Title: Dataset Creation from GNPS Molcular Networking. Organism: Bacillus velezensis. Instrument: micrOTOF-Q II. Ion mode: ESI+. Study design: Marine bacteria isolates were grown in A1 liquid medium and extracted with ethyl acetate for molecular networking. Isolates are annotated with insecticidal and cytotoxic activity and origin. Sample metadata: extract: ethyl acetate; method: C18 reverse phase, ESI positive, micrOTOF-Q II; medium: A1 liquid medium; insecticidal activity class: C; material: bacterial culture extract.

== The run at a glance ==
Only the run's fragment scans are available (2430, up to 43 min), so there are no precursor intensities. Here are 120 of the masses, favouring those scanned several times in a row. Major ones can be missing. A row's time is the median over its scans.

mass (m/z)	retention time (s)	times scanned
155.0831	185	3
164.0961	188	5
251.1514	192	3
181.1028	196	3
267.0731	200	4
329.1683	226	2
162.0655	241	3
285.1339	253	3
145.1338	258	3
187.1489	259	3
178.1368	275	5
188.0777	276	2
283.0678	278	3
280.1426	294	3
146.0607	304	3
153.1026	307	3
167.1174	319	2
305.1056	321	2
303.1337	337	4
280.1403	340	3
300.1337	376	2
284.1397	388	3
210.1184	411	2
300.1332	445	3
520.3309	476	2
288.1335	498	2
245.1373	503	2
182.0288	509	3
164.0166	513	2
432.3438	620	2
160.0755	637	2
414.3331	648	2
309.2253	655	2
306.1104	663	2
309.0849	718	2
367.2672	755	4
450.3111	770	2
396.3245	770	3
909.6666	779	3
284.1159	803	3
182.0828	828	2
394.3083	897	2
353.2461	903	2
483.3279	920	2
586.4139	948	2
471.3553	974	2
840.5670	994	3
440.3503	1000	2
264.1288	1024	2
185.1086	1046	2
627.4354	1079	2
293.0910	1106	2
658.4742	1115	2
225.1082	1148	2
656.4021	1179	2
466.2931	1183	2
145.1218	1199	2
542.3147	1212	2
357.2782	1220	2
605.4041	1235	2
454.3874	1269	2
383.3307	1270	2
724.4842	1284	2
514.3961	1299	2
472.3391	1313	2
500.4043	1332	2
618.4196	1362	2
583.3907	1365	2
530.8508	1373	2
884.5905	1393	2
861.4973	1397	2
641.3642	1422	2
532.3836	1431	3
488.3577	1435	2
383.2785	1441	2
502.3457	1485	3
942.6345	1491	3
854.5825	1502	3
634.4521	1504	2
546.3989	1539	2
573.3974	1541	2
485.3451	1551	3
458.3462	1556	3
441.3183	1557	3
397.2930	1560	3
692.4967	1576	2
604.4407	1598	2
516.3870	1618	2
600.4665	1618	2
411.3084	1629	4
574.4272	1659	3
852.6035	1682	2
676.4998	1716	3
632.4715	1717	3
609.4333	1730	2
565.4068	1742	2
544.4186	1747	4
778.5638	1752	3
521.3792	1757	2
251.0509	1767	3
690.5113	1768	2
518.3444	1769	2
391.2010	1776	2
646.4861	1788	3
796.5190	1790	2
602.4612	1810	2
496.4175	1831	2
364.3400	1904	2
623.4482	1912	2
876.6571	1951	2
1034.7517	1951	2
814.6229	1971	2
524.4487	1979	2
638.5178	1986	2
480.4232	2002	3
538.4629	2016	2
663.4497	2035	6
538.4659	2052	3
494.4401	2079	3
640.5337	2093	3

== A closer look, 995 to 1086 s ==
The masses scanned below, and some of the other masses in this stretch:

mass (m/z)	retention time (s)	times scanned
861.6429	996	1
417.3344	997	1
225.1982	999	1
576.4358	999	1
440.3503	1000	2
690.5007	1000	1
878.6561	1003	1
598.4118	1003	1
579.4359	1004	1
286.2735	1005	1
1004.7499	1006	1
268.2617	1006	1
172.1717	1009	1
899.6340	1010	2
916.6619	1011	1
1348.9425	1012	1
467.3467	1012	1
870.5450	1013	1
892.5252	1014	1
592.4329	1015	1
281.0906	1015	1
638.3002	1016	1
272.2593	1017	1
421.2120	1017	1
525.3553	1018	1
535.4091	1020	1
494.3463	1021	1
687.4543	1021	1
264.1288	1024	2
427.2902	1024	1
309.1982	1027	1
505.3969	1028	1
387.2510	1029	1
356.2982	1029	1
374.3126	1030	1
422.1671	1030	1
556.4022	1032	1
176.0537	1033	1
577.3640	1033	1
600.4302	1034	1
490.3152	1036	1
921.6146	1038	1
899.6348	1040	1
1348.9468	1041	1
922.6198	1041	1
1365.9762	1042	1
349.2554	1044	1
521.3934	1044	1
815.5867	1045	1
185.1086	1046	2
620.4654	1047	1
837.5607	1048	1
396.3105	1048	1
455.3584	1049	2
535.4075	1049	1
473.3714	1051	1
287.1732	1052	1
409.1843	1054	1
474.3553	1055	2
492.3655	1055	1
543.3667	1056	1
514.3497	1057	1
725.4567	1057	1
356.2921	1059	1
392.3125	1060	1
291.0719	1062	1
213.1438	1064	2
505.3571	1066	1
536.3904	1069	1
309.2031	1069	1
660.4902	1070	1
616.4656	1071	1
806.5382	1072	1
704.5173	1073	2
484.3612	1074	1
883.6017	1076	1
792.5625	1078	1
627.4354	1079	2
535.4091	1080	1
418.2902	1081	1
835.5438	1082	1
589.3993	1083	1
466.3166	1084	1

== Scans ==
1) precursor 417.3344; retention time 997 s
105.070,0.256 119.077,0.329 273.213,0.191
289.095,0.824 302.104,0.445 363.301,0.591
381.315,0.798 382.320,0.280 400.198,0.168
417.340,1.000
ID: Losses from the precursor: 2 H2O to 381.315, 3 H2O to 363.301. Formula: undetermined. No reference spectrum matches.

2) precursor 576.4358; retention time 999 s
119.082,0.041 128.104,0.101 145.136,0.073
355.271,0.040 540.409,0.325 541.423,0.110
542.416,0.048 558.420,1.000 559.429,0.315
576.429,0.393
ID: Losses from the precursor: H2O to 558.420, 2 H2O to 540.409. Formula: undetermined. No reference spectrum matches.

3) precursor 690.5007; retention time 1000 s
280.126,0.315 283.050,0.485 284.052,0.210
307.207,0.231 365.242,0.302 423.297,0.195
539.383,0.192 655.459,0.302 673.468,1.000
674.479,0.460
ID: Losses from the precursor: NH3 to 673.468, H2O + NH3 to 655.459. Formula candidates: C37H73NO8P+, score 0.08. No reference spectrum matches.

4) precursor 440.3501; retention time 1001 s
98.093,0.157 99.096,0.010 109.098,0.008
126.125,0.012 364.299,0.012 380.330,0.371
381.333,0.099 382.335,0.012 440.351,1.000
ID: Likely formula C29H45NO2 ([M+H]+, ion C29H46NO2+). Confidence 0.98.
Chance of each structure for C29H45NO2 [M+H]+: CC(=O)OC1CCC2(C)C(=CCC3C2CCC2(C)C3CC3C2C(C)C2CCC(C)CN23)C1 (0.10); CC(=O)OC1CC2C3CC=C4CC=CCC4(C)C3CCC2(C)C1C(C)C1CCC(C)CN1 (in silico) (0.03); none of these (0.87)

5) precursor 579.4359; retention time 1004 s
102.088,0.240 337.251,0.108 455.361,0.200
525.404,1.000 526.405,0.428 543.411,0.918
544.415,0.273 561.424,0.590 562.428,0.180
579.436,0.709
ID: Losses from the precursor: H2O to 561.424, 2 H2O to 543.411, 3 H2O to 525.404. Peaks explained: 561.424 C33H57N2O5+, 543.411 C33H55N2O4+, 525.404 C33H53N2O3+. Best ion formula, uncertain: C33H59N2O6+. Confidence 0.54.
Chance of each structure for C33H58N2O6 [M+H]+: CC(CCC(=O)NCCCCNC(=O)OC(C)(C)C)C1CCC2C3C(O)CC4CC(O)CCC4(C)C3CC(O)C12C (0.14); none of these (0.86)

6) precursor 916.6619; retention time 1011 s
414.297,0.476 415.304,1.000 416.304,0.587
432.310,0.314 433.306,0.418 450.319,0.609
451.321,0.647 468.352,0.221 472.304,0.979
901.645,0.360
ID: The ion is C52H90N3O10+. Another ion of the same compound would help confirm this. Confidence 0.94.

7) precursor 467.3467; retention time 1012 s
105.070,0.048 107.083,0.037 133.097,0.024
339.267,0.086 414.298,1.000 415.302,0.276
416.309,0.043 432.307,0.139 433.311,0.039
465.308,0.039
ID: Losses from the precursor: H2O + NH3 to 432.307. Assigned product ions: 432.307 C26H42NO4+, 414.298 C26H40NO3+, 339.267 C24H35O+. Likely formula C26H43NO5 ([M+NH4]+, ion C26H47N2O5+). Confidence 0.99. Likely class: Steroids and steroid derivatives.
Chance of each structure for C26H43NO5 [M+NH4]+: Glycohyodeoxycholic acid, CC(CCC(=O)NCC(=O)O)C1CCC2C3CC(O)C4CC(O)CCC4(C)C3CCC12C (0.24); glycodeoxycholic acid, CC(CCC(=O)NCC(=O)O)C1CCC2C3CCC4CC(O)CCC4(C)C3CC(O)C12C (0.23); none of these (0.53)

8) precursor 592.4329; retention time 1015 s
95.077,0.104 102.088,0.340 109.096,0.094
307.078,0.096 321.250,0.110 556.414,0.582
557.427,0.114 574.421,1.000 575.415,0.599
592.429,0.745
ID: Losses from the precursor: H2O to 574.421, 2 H2O to 556.414. Formula: undetermined. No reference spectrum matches.

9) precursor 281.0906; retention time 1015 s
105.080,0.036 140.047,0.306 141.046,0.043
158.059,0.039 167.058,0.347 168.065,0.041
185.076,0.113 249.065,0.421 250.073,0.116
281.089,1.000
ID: Losses from the precursor: CH4O to 249.065. Fragments: 249.065 C15H9N2O2+, 167.058 C11H7N2+. Tentatively methyl (E)-4-oxo-4-(9H-pyrido[3,4-b]indol-1-yl)but-2-enoate, COC(=O)C=CC(=O)c1nccc2c1[nH]c1ccccc12 (C16H12N2O3, [M+H]+). Confidence 0.68.
Chance of each structure for C16H12N2O3 [M+H]+: methyl (E)-4-oxo-4-(9H-pyrido[3,4-b]indol-1-yl)but-2-enoate, COC(=O)C=CC(=O)c1nccc2c1[nH]c1ccccc12 (0.68); none of these (0.32)

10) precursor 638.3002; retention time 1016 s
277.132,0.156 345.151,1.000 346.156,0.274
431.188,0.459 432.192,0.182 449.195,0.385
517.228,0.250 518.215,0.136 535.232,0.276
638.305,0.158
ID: Tentatively CC(O)CC(=O)OC(C)CC(=O)OC(C)CC(=O)OC(C)CC(=O)OC(C)CC(=O)OC(C)CC(=O)OC(C)CC(=O)O (C28H44O15, [M+NH4]+). A better scan would help confirm this. Confidence 0.57.
Chance of each structure for C28H44O15 [M+NH4]+: CC(O)CC(=O)OC(C)CC(=O)OC(C)CC(=O)OC(C)CC(=O)OC(C)CC(=O)OC(C)CC(=O)OC(C)CC(=O)O (0.57); none of these (0.43)

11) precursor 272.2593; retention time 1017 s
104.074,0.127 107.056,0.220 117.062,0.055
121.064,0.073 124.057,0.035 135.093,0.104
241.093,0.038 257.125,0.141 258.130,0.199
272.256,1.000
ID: Best ion formula, uncertain: C16H34NO2+.

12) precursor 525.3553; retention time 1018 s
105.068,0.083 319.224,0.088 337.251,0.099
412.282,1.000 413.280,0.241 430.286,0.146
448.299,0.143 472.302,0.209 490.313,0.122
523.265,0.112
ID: Losses from the precursor: H2O + NH3 to 490.313. Best ion formula, uncertain: C28H49N2O7+. Confidence 0.57.

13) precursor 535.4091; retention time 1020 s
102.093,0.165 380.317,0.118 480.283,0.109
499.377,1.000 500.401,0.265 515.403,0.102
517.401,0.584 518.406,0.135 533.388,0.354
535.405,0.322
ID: Losses from the precursor: HF to 515.403. Fragments with one fitting formula: 102.093 C5H12NO+. Formula: undetermined. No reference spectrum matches.

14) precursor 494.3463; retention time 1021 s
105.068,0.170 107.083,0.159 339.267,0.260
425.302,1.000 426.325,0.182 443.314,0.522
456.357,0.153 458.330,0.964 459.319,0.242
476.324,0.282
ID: Best ion formula, uncertain: C28H48NO6+.

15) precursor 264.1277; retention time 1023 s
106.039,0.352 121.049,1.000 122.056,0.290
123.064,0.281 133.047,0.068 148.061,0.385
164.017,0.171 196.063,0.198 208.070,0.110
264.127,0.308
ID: Losses from the precursor: C5H8 to 196.063. Formula candidates: C11H22NO4S+, score 0.15. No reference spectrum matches.

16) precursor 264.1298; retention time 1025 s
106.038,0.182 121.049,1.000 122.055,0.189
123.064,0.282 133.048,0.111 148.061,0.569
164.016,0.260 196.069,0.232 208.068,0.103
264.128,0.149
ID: Formula: undetermined. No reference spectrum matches.

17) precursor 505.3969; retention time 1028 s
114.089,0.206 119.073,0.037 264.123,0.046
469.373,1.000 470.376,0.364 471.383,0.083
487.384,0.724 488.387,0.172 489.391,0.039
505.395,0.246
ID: Losses from the precursor: H2O to 487.384, 2 H2O to 469.373. Assigned ions: 487.384 C30H51N2O3+, 469.373 C30H49N2O2+. Best ion formula, uncertain: C30H53N2O4+. Confidence 0.58.

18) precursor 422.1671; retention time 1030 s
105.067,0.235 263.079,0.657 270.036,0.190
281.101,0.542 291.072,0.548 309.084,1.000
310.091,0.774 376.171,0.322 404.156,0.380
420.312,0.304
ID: Losses from the precursor: H2O to 404.156. Formula candidates: C16H29N3O8P+, score 0.15. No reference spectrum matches.

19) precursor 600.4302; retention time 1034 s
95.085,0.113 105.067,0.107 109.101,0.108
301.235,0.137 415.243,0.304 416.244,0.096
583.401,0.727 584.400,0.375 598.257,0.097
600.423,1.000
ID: Losses from the precursor: NH3 to 583.401. Fragments with one fitting formula: 109.101 C8H13+. Formula: undetermined. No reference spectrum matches.

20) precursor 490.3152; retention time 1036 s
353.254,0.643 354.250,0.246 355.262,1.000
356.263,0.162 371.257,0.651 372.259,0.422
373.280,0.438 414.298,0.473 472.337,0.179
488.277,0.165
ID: Fragment formulas: 371.257 C24H35O3+, 355.262 C24H35O2+. Best ion formula, uncertain: C28H44NO6+. Confidence 0.74.

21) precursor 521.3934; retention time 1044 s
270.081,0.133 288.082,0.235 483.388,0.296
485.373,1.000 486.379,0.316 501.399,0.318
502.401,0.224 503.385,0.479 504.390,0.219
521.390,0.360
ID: Losses from the precursor: 2 H2O to 485.373. Assigned ions: 503.385 C30H51N2O4+, 485.373 C30H49N2O3+. Best ion formula, uncertain: C30H53N2O5+. Confidence 0.61.
Chance of each structure for C30H52N2O5 [M+H]+: CC(CCC(=O)NCCCCC(N)C(=O)O)C1CCC2C3CC(O)C4CC(O)CCC4(C)C3CCC12C (in silico) (0.08); CC(CCC(=O)NCCCCC(N)C(=O)O)C1CCC2C3C(O)CC4CC(O)CCC4(C)C3CCC12C (in silico) (0.03); none of these (0.89)

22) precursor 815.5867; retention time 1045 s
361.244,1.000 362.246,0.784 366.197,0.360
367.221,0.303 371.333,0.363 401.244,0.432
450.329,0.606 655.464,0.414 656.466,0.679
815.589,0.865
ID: Formula: undetermined. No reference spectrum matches.

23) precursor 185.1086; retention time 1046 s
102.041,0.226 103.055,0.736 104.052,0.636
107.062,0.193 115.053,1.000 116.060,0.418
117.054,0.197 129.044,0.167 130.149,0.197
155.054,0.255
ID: Losses from the precursor: C4H8 to 129.044, C6H6 to 107.062. Formula: undetermined. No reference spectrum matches.

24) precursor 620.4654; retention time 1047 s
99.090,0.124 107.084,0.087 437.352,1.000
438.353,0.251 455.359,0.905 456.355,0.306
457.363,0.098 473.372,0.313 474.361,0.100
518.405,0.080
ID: Fragments with one fitting formula: 99.090 C5H11N2+. Formula: undetermined. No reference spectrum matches.

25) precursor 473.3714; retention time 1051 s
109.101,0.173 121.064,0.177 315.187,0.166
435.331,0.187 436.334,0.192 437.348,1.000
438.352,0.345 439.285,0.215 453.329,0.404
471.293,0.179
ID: Losses from the precursor: 2 H2O to 437.348. Formula: undetermined. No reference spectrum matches.

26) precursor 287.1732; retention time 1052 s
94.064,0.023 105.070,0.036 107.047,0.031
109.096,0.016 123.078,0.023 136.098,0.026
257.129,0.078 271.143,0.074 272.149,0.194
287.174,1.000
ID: Formula candidates: C17H23N2O2+, score 0.12. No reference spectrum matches.

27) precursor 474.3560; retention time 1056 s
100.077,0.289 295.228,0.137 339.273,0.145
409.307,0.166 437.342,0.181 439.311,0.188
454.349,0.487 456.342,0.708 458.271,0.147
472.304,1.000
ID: Losses from the precursor: H2O to 456.342, HF to 454.349. Fragments with one fitting formula: 100.077 C5H10NO+. Formula: undetermined. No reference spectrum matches.

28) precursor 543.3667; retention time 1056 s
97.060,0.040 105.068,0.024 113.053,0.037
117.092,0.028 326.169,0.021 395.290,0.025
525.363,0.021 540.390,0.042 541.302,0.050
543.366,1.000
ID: Fragments with one fitting formula: 117.092 C6H13O2+. Formula: undetermined. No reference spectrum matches.

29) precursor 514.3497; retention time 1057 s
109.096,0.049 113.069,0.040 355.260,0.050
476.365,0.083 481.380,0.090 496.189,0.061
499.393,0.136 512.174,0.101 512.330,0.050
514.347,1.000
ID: Formula: undetermined. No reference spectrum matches.

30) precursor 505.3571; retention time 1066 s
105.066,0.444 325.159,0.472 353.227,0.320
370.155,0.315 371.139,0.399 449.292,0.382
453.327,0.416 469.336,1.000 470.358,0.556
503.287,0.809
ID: Losses from the precursor: 2 H2O to 469.336, C4H8 to 449.292. Formula: undetermined. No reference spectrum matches.

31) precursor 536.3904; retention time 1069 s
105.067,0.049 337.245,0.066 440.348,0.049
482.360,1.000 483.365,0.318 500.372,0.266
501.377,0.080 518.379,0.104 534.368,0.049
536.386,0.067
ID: Losses from the precursor: H2O to 518.379, 3 H2O to 482.360. Formula candidates: C29H55NNaO6+, score 0.09. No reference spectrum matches.

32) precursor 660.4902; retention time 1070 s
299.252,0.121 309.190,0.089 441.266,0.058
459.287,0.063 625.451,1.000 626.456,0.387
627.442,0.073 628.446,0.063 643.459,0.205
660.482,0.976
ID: Losses from the precursor: NH3 to 643.459, H2O + NH3 to 625.451. Formula: undetermined. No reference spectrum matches.

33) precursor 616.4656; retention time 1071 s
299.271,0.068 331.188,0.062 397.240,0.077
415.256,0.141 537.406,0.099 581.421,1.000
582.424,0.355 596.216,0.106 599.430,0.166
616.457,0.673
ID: Losses from the precursor: H2O + NH3 to 581.421. Formula candidates: C34H67NO6P+, score 0.09. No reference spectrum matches.

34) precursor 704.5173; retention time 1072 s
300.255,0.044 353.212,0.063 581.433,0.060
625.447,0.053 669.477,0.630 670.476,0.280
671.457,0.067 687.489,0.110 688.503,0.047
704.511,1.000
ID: Losses from the precursor: NH3 to 687.489, H2O + NH3 to 669.477. Formula candidates: C40H70N3O7+, score 0.14. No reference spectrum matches.

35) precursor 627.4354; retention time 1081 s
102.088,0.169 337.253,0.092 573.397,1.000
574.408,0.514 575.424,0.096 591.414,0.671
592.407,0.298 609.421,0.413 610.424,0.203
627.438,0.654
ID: Losses from the precursor: H2O to 609.421, 2 H2O to 591.414, 3 H2O to 573.397. Best ion formula, uncertain: C37H59N2O6+. Confidence 0.57.

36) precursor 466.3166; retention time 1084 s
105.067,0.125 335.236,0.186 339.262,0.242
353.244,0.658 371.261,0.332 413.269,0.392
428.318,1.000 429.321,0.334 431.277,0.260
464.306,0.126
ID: Losses from the precursor: H2O + NH3 to 431.277. Fragments: 431.277 C26H39O5+, 413.269 C26H37O4+, 353.244 C24H33O2+, 335.236 C24H31O+. Best ion formula, uncertain: C26H44NO6+. Confidence 0.75.

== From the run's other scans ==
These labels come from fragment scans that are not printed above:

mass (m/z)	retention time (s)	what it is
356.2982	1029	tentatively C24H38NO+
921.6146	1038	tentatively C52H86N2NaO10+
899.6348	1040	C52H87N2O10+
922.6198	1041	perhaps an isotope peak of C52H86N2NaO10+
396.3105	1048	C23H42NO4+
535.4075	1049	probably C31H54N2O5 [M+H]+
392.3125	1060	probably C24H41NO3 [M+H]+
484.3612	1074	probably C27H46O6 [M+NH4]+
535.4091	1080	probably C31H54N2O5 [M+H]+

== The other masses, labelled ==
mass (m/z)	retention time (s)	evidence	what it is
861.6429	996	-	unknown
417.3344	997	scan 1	unknown
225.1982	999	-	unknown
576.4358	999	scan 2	unknown
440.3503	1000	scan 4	probably C29H45NO2 [M+H]+
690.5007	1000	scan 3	unknown
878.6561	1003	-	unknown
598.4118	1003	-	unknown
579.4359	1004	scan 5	tentatively C33H59N2O6+
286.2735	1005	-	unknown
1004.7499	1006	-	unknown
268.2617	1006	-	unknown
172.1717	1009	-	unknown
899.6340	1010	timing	probably [2M+H]+ of the molecule that gives 467.3467 (C26H43NO5)
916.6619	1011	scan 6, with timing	probably [2M+NH4]+ of the molecule that gives 467.3467 (C26H43NO5)
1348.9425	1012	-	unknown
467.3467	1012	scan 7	probably C26H43NO5 [M+NH4]+
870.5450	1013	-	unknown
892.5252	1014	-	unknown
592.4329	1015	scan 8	unknown
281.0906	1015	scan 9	tentatively methyl (E)-4-oxo-4-(9H-pyrido[3,4-b]indol-1-yl)but-2-enoate, C16H12N2O3 [M+H]+
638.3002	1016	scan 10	tentatively CC(O)CC(=O)OC(C)CC(=O)OC(C)CC(=O)OC(C)CC(=O)OC(C)CC(=O)OC(C)CC(=O)OC(C)CC(=O)O, C28H44O15 [M+NH4]+, usually a lab contaminant
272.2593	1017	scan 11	tentatively C16H34NO2+
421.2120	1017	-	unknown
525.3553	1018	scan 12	tentatively C28H49N2O7+
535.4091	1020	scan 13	unknown
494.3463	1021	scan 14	tentatively C28H48NO6+
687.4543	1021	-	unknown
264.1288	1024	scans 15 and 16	unknown
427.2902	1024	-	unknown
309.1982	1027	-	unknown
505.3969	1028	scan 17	tentatively C30H53N2O4+
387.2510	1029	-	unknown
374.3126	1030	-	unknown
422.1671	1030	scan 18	unknown
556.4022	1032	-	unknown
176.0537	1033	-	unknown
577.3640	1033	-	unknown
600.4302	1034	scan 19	unknown
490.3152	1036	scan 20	tentatively C28H44NO6+
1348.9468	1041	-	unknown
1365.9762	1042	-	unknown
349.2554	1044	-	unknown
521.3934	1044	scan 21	tentatively C30H53N2O5+
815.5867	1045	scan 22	unknown
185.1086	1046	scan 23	unknown
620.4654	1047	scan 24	unknown
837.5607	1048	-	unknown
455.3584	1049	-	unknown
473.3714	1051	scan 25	unknown
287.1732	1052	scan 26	unknown
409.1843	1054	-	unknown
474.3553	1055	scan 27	unknown
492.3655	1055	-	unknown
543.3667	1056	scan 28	unknown
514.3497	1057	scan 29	unknown
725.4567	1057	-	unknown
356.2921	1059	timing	probably [M+H-2H2O]+ of the molecule that gives 392.3125 (C24H41NO3)
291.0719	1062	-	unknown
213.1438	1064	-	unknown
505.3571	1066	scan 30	unknown
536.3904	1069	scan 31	unknown
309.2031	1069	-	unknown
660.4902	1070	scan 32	unknown
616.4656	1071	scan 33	unknown
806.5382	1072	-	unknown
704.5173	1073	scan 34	unknown
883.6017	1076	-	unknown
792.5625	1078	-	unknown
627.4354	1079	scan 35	tentatively C37H59N2O6+
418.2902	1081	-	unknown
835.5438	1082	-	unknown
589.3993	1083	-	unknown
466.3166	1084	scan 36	tentatively C26H44NO6+

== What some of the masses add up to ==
- At 1012 s, 3 masses probably come from one molecule, C26H43NO5: 467.3467 [M+NH4]+, 899.6340 [2M+H]+ and 916.6619 [2M+NH4]+.
- At 1060 s, 2 masses probably come from one molecule, C24H41NO3: 392.3125 [M+H]+ and 356.2921 [M+H-2H2O]+.